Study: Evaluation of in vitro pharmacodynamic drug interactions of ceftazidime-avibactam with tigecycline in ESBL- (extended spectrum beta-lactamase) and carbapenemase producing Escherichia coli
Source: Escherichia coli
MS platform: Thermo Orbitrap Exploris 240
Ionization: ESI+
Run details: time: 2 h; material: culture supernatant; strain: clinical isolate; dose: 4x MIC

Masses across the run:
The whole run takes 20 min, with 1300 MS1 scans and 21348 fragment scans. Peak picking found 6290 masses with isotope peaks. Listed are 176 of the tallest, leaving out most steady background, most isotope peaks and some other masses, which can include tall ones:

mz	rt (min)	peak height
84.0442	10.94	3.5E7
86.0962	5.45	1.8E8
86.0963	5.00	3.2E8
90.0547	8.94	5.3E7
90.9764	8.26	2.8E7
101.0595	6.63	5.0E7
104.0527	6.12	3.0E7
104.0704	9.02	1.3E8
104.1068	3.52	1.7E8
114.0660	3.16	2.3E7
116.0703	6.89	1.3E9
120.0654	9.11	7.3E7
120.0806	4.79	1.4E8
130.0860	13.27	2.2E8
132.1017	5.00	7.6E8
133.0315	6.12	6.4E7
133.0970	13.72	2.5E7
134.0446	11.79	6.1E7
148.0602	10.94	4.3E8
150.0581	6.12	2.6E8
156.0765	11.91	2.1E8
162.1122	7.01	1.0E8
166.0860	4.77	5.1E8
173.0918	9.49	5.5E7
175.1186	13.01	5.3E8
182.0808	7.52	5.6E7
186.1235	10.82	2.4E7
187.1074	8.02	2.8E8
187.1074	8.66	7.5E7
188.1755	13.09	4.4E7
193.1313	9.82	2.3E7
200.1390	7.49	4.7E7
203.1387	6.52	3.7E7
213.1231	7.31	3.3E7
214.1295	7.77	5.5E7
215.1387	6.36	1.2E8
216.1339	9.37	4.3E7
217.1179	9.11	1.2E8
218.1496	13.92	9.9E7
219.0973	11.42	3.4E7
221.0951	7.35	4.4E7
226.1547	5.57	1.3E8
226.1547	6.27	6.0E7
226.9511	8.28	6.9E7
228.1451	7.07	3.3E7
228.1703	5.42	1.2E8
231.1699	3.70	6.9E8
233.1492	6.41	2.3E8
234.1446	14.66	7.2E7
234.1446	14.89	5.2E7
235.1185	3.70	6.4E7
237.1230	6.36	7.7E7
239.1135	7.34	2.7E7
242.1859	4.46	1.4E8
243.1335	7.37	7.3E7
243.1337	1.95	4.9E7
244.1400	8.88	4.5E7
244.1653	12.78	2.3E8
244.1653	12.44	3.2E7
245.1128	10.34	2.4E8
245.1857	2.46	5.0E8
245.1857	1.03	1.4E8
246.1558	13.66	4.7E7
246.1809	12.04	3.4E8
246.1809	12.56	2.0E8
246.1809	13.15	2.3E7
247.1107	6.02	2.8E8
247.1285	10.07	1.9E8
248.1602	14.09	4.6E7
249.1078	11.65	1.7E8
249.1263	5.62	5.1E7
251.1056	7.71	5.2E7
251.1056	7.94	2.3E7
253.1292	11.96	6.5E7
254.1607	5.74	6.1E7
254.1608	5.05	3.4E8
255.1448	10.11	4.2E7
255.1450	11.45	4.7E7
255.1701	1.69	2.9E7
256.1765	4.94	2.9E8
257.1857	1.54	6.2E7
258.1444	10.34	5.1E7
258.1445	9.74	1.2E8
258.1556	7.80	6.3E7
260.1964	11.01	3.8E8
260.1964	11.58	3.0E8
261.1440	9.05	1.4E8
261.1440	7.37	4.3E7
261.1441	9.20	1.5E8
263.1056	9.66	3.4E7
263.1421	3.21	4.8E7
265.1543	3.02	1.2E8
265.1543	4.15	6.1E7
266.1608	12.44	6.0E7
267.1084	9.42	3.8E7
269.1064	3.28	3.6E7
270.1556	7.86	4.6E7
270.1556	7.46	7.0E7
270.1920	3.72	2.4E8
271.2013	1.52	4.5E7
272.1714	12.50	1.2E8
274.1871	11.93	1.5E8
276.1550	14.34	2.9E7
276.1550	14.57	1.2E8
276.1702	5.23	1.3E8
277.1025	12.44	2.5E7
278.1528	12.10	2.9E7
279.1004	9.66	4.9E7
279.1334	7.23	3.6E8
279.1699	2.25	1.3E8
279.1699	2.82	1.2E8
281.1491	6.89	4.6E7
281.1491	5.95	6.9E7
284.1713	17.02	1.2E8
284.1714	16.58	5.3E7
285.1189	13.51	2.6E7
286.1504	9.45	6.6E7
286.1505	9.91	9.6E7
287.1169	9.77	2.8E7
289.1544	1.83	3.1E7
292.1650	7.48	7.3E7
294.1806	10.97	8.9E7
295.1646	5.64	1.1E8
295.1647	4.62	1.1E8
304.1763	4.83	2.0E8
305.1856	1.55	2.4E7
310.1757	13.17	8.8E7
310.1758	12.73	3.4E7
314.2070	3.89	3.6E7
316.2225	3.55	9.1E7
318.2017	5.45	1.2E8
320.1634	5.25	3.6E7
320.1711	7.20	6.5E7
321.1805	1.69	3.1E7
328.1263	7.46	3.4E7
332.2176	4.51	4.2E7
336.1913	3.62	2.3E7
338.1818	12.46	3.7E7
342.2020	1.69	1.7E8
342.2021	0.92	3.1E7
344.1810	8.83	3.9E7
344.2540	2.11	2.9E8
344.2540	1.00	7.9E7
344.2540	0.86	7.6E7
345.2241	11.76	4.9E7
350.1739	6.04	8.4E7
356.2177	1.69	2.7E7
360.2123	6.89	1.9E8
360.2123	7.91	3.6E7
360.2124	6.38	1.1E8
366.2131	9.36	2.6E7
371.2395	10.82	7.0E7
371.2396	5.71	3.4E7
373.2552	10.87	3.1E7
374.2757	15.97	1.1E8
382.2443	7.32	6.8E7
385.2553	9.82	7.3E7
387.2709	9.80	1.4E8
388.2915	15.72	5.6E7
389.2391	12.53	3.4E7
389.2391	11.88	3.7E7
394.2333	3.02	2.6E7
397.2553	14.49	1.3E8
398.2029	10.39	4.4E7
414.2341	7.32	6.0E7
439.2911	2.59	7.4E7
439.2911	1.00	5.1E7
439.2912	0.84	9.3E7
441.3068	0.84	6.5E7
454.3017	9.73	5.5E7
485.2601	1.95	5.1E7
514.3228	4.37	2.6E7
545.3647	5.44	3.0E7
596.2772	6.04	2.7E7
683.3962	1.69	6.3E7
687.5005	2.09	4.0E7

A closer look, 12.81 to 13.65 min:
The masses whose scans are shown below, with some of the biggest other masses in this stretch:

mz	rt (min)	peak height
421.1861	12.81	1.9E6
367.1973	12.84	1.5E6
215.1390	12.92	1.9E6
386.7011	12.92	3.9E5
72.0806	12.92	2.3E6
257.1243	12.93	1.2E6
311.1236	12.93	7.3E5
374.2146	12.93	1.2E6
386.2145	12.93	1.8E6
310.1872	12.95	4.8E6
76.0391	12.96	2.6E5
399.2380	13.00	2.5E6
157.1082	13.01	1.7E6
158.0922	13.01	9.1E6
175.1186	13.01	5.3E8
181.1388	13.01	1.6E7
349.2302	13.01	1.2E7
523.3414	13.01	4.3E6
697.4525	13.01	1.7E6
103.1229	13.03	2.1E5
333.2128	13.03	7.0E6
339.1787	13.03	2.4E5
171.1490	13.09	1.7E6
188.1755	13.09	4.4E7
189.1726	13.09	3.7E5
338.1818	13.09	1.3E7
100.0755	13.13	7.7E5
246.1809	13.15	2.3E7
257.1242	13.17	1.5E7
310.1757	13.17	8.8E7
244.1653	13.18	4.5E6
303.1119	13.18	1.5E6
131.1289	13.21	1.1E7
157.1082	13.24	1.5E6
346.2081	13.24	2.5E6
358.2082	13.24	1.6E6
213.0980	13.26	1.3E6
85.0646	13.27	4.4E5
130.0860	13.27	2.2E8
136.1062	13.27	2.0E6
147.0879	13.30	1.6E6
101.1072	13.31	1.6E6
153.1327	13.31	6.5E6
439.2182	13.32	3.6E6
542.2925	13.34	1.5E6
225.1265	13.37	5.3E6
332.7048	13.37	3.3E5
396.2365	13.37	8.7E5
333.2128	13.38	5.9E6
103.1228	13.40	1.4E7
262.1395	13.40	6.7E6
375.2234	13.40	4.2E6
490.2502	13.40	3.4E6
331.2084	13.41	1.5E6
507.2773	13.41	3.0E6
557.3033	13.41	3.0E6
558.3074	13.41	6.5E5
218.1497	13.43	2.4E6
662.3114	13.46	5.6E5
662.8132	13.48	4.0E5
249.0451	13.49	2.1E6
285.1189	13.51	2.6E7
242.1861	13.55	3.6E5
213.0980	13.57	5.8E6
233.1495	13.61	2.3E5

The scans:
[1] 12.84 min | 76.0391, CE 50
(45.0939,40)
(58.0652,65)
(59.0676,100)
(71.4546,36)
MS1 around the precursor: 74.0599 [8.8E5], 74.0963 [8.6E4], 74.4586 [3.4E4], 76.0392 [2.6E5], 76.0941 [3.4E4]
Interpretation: Ion formula probably C2H6NO2+. Much of the strong signal is not assigned to this ion.

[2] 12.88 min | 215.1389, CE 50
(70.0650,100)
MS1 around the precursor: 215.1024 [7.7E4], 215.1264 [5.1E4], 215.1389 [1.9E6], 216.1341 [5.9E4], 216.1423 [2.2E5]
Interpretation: Likely H-Pro-Val-OH, CC(C)C(NC(=O)C1CCCN1)C(=O)O or a close isomer (C10H18N2O3, [M+H]+). (p = 0.78). Likely class: Carboxylic acids and derivatives.
Peak formulas, by exact mass:
- 70.0650 C4H8N+ loss of C6H11NO3

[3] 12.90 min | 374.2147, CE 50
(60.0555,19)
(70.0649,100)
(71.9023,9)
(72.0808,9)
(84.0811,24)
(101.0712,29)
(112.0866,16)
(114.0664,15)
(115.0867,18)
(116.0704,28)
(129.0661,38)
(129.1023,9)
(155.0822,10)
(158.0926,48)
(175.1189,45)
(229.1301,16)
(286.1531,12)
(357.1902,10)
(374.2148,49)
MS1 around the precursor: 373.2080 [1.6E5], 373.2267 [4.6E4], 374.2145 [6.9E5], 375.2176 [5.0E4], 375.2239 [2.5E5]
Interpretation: Likely formula C14H27N7O5 ([M+H]+, ion C14H28N7O5+). (p = 0.84). Likely class: Polypeptides.
Peak formulas, by exact mass:
- 374.2148 precursor
- 286.1531 C14H18N6O+•
- 229.1301 C9H17N4O3+ loss of C5H11N3O2
- 175.1189 C6H15N4O2+ loss of C8H13N3O3
- 158.0926 C6H12N3O2+
- 155.0822 C7H11N2O2+
- 129.1023 C6H13N2O+
- 129.0661 C5H9N2O2+
- 116.0704 C5H10NO2+
- 115.0867 C5H11N2O+
- 114.0664 C4H8N3O+
- 112.0866 C5H10N3+
- 101.0712 C4H9N2O+
- 84.0811 C5H10N+
- 72.0808 C4H10N+
- 70.0649 C4H8N+

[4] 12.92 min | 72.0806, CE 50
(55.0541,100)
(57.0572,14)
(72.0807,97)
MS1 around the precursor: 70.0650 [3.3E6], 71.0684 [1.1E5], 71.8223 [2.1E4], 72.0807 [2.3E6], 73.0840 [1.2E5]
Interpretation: The ion is C4H10N+. Possibly formed in the source. (p = 1.00).
Peak formulas, by exact mass:
- 72.0807 precursor
- 55.0541 C4H7+ loss of NH3

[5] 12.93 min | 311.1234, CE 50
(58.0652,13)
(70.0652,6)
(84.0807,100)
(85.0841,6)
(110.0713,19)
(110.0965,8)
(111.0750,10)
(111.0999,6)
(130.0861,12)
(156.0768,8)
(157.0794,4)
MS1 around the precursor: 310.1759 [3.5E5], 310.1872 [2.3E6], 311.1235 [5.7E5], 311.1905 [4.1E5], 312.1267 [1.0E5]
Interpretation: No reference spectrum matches. Ranked ion formulas (unconfirmed): C14H19N2O6+, score 0.45. Low-mass fragments fit 156.0768 C6H10N3O2+, 130.0861 C6H12NO2+, 110.0965 C7H12N+, 110.0713 C5H8N3+, 84.0807 C5H10N+, 70.0652 C4H8N+, 58.0652 C3H8N+. Often a marker: 110.0713 (histidine immonium), 84.0807 (lysine or pipecolate immonium); isomers are possible.

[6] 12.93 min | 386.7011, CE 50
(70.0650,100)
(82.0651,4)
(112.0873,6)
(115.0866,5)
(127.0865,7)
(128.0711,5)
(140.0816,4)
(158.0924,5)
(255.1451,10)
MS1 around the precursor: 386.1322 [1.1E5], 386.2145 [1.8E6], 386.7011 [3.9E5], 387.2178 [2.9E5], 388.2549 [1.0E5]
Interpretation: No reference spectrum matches. Formula: undetermined. Low-mass fragments fit 127.0865 C6H11N2O+, 70.0650 C4H8N+. Often a marker: 70.0650 (proline immonium); isomers are possible. The spectrum may be mixed.

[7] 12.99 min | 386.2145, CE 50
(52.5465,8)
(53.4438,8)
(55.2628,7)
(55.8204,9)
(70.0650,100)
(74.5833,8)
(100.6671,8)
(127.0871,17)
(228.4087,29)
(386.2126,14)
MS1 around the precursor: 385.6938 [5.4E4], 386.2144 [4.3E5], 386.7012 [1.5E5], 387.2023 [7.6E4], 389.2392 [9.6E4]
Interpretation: Likely formula C15H27N7O5 ([M+H]+, ion C15H28N7O5+). (p = 0.91). Likely class: Polypeptides. This scan alone may not settle the call.
Peak formulas, by exact mass:
- 386.2126 precursor
- 127.0871 C6H11N2O+
- 70.0650 C4H8N+
Possible structures for C15H27N7O5 [M+H]+ (probability):
- NCC(=O)NCC(=O)N1CCCC1C(=O)NC(CCCN=C(N)N)C(=O)O (11%)
- not listed (89%)

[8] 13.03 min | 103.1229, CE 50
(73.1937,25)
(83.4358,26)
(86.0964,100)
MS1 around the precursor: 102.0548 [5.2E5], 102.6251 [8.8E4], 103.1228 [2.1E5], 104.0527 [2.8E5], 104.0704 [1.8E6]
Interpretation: Tentatively Cadaverine, NCCCCCN (C5H14N2, [M+H]+). (p = 0.70). Likely class: Organonitrogen compounds. This scan alone may not settle the call.
Peak formulas, by exact mass:
- 86.0964 C5H12N+ loss of NH3
Possible structures for C5H14N2 [M+H]+ (probability):
- Cadaverine, NCCCCCN (70%)
- not listed (30%)

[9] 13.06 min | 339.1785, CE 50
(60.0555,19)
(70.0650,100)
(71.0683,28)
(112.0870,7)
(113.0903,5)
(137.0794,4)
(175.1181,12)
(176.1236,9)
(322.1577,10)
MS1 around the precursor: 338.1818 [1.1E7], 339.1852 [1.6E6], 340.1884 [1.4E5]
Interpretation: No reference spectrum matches. Formula: undetermined. Low-mass fragments fit 112.0870 C5H10N3+, 70.0650 C4H8N+. Often a marker: 70.0650 (proline immonium); isomers are possible. The spectrum may be mixed.

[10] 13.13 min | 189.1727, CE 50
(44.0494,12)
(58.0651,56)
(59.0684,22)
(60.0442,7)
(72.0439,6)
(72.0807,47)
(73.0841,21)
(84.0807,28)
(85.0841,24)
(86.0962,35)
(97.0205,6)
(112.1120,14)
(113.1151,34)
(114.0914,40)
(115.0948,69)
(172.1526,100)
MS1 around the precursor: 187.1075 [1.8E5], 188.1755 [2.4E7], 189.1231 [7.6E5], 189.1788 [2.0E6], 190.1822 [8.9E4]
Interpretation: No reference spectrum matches. Formula: undetermined. Low-mass fragments fit 114.0914 C6H12NO+, 112.1120 C7H14N+, 86.0962 C5H12N+, 84.0807 C5H10N+, 72.0807 C4H10N+, 60.0442 C2H6NO+, 58.0651 C3H8N+, 44.0494 C2H6N+. Often a marker: 86.0962 (leucine or isoleucine immonium), 84.0807 (lysine or pipecolate immonium); isomers are possible. The spectrum may be mixed.

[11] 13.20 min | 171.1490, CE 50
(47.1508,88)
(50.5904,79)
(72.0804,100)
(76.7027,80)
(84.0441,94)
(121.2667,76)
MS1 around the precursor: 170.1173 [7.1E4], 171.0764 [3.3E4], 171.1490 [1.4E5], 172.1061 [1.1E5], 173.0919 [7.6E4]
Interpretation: The ion is C9H19N2O+. This scan alone may not settle the call. Much of the strong signal is not assigned to this ion.

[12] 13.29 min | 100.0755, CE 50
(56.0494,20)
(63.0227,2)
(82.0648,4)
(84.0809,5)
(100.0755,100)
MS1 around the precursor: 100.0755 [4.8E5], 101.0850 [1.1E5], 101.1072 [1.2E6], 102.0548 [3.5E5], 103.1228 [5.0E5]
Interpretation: The ion is C5H10NO+. (p = 1.00).
Peak formulas, by exact mass:
- 100.0755 precursor
- 82.0648 C5H8N+ loss of H2O
- 56.0494 C3H6N+ loss of C2H4O

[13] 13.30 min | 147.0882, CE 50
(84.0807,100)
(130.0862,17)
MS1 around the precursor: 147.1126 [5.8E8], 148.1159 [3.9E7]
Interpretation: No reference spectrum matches. Formula: undetermined. Low-mass fragments fit 130.0862 C6H12NO2+, 84.0807 C5H10N+. Often a marker: 84.0807 (lysine or pipecolate immonium); isomers are possible. The spectrum may be mixed.

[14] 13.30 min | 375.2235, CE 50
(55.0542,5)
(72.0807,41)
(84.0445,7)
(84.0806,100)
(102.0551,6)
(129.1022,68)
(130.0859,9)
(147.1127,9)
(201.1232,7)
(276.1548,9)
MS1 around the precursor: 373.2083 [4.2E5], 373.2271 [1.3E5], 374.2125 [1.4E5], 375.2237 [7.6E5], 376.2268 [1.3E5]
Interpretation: Likely formula C16H30N4O6 ([M+H]+, ion C16H31N4O6+). (p = 0.96).
Peak formulas, by exact mass:
- 276.1548 C11H22N3O5+ loss of C5H9NO
- 201.1232 C9H17N2O3+ loss of C7H14N2O3
- 147.1127 C6H15N2O2+
- 130.0859 C6H12NO2+
- 129.1022 C6H13N2O+
- 102.0551 C4H8NO2+
- 84.0806 C5H10N+
- 84.0445 C4H6NO+
- 72.0807 C4H10N+
- 55.0542 C4H7+

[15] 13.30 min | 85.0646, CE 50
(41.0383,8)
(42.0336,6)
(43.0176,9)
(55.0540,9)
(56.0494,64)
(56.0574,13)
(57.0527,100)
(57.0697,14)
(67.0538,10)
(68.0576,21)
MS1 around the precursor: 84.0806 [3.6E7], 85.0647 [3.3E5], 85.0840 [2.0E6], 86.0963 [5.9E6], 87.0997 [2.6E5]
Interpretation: Ion formula probably C5H9O+. The spectrum may be mixed.

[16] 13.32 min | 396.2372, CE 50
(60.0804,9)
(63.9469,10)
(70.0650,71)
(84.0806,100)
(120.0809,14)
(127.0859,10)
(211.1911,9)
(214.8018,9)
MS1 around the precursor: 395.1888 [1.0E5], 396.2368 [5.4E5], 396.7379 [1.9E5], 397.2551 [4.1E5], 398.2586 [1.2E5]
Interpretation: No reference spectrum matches. Ranked ion formulas (unconfirmed): C21H34NO6+, score 0.66. If C21H34NO6+: assigned product ions: 120.0809 C8H10N+, 84.0806 C5H10N+, 70.0650 C4H8N+, 60.0804 C3H10N+.

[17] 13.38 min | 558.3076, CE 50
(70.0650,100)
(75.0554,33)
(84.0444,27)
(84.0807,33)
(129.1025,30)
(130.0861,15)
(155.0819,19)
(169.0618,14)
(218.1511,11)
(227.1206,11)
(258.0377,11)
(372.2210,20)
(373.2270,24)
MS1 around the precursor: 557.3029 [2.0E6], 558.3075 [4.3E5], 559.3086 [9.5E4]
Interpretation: Likely formula C23H40N8O8 ([M+H]+, ion C23H41N8O8+). The selected precursor is its M+1 isotope peak. (p = 0.90)

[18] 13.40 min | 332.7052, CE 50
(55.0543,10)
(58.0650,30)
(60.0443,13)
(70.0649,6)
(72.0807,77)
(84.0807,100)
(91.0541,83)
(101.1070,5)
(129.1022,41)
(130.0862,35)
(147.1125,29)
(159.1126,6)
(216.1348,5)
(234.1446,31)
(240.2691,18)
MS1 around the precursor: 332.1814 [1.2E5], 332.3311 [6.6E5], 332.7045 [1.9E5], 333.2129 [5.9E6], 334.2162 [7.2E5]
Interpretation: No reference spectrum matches. Formula: undetermined. Low-mass fragments fit 130.0862 C6H12NO2+, 129.1022 C6H13N2O+, 91.0541 C7H7+, 84.0807 C5H10N+, 72.0807 C4H10N+, 70.0649 C4H8N+, 60.0443 C2H6NO+, 58.0650 C3H8N+, 55.0543 C4H7+. Often a marker: 91.0541 (benzyl or tropylium), 84.0807 (lysine or pipecolate immonium); isomers are possible. The spectrum may be mixed.

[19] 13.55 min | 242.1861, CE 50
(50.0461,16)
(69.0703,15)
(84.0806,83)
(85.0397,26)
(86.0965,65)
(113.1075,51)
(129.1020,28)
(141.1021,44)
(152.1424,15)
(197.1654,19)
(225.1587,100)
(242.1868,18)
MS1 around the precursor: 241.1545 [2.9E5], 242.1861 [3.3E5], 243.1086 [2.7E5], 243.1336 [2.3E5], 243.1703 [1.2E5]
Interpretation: Likely formula C12H23N3O2 ([M+H]+, ion C12H24N3O2+). (p = 0.74).
Peak formulas, by exact mass:
- 242.1868 precursor
- 225.1587 C12H21N2O2+ loss of NH3
- 197.1654 C11H21N2O+ loss of CH3NO
- 152.1424 C10H18N+ loss of C2H6N2O2
- 141.1021 C7H13N2O+ loss of C5H11NO
- 129.1020 C6H13N2O+ loss of C6H11NO
- 113.1075 C6H13N2+ loss of C6H11NO2
- 86.0965 C5H12N+ loss of C7H12N2O2
- 85.0397 C3H5N2O+ loss of C9H19NO
- 84.0806 C5H10N+ loss of C7H14N2O2
- 69.0703 C5H9+ loss of C7H15N3O2
Possible structures for C12H23N3O2 [M+H]+ (probability):
- 3-(4-aminobutyl)-6-(2-methylpropyl)piperazine-2,5-dione, CC(C)CC1NC(=O)C(CCCCN)NC1=O (34%)
- 3-(4-aminobutyl)-6-[(2S)-butan-2-yl]piperazine-2,5-dione, CCC(C)C1NC(=O)C(CCCCN)NC1=O (in silico) (12%)
- not listed (54%)

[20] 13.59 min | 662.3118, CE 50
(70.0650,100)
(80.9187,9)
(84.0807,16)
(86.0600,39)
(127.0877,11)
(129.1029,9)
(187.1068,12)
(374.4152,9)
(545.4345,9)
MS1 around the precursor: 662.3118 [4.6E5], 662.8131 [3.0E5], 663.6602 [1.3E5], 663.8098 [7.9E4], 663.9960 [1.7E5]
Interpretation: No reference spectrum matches. Formula: undetermined. Low-mass fragments fit 86.0600 C4H8NO+, 84.0807 C5H10N+, 70.0650 C4H8N+. Often a marker: 84.0807 (lysine or pipecolate immonium), 70.0650 (proline immonium); isomers are possible.

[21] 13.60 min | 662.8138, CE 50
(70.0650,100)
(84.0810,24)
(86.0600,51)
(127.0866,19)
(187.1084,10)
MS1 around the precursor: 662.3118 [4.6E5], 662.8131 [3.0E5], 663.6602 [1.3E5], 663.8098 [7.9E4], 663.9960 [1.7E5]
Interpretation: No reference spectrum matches. Formula: undetermined. Low-mass fragments fit 127.0866 C6H11N2O+, 86.0600 C4H8NO+, 84.0810 C5H10N+, 70.0650 C4H8N+. Often a marker: 84.0810 (lysine or pipecolate immonium), 70.0650 (proline immonium); isomers are possible.

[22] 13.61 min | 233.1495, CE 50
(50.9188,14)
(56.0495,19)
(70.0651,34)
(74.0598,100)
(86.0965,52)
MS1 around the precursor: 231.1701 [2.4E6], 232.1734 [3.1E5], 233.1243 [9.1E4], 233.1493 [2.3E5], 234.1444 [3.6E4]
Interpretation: Likely formula C10H20N2O4 ([M+H]+, ion C10H21N2O4+). (p = 0.90). Likely class: Carboxylic acids and derivatives.
Peak formulas, by exact mass:
- 86.0965 C5H12N+ loss of C5H9NO4
- 74.0598 C3H8NO+ loss of C7H13NO3
- 70.0651 C4H8N+ loss of C6H13NO4
- 56.0495 C3H6N+ loss of C7H15NO4
Possible structures for C10H20N2O4 [M+H]+ (probability):
- 2-[(3-amino-2-hydroxybutanoyl)amino]-4-methylpentanoic acid, CC(C)CC(NC(=O)C(O)C(C)N)C(=O)O (7%)
- Threonylleucine, CC(C)CC(NC(=O)C(N)C(C)O)C(=O)O (4%)
- not listed (89%)

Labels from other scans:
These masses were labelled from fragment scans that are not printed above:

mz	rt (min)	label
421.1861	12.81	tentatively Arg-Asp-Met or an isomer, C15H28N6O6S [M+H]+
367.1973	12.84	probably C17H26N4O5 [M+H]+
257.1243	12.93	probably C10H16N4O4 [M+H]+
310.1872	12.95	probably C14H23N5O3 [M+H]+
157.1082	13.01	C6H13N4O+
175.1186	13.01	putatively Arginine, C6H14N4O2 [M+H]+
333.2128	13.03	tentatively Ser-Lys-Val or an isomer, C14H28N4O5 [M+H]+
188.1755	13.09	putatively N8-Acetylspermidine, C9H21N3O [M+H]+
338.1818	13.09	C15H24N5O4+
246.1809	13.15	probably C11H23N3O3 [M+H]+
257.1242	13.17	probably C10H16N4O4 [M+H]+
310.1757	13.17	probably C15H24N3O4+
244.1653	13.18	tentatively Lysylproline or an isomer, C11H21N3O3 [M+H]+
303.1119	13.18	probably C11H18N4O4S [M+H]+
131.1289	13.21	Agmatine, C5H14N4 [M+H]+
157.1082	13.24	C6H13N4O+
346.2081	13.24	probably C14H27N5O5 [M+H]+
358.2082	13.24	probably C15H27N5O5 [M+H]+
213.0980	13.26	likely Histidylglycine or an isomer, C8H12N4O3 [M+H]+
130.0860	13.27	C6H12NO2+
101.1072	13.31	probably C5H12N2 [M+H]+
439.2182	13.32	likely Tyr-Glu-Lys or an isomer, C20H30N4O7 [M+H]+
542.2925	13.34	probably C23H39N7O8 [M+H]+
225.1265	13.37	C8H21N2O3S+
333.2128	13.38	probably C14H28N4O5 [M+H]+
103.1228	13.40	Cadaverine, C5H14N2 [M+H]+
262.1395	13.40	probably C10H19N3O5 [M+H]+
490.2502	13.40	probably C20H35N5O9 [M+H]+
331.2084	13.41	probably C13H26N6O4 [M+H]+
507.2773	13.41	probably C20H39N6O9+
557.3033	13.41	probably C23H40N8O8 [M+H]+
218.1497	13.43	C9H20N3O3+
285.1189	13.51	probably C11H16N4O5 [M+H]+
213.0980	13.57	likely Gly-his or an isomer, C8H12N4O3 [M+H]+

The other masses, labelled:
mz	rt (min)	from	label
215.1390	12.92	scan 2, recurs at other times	likely H-Pro-Val-OH or an isomer, C10H18N2O3 [M+H]+ (perhaps background, or a peak's tail)
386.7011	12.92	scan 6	unknown
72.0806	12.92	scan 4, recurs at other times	C4H10N+ (perhaps background, or a peak's tail)
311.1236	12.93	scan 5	unknown
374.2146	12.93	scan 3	probably C14H27N7O5 [M+H]+
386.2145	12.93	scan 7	probably C15H27N7O5 [M+H]+
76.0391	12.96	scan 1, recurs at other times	tentatively C2H6NO2+ (the spectrum may be mixed) (perhaps background, or a peak's tail)
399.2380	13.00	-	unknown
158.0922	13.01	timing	probably [M+H-NH3]+ of the molecule that gives 175.1186 (putatively Arginine)
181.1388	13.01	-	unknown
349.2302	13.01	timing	probably [2M+H]+ of the molecule that gives 175.1186 (putatively Arginine)
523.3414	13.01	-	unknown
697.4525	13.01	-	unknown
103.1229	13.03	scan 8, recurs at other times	tentatively Cadaverine, C5H14N2 [M+H]+ (perhaps background, or a peak's tail)
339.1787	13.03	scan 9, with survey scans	probably an isotope peak of 338.1818
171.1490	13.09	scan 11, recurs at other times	probably C9H19N2O+ (the spectrum may be mixed) (perhaps background, or a peak's tail)
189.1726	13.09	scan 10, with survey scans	probably an isotope peak of 188.1755
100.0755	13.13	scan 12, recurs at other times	C5H10NO+ (perhaps background, or a peak's tail)
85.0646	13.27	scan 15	tentatively C5H9O+ (the spectrum may be mixed)
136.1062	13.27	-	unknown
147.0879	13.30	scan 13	unknown
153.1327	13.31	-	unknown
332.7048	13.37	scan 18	unknown
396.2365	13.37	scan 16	unknown
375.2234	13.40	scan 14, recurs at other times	probably C16H30N4O6 [M+H]+ (perhaps background, or a peak's tail)
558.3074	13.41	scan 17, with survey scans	probably an isotope peak of 557.3033
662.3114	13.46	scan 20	unknown
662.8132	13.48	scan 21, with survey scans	probably an isotope peak of 662.3114
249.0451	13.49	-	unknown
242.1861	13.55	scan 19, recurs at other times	probably C12H23N3O2 [M+H]+ (perhaps background, or a peak's tail)
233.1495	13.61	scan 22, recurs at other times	probably C10H20N2O4 [M+H]+ (perhaps background, or a peak's tail)

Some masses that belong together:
- At 13.01 min, 3 masses probably come from one molecule, putatively Arginine (C6H14N4O2): 175.1186 [M+H]+, 349.2302 [2M+H]+ and 158.0922 [M+H-NH3]+.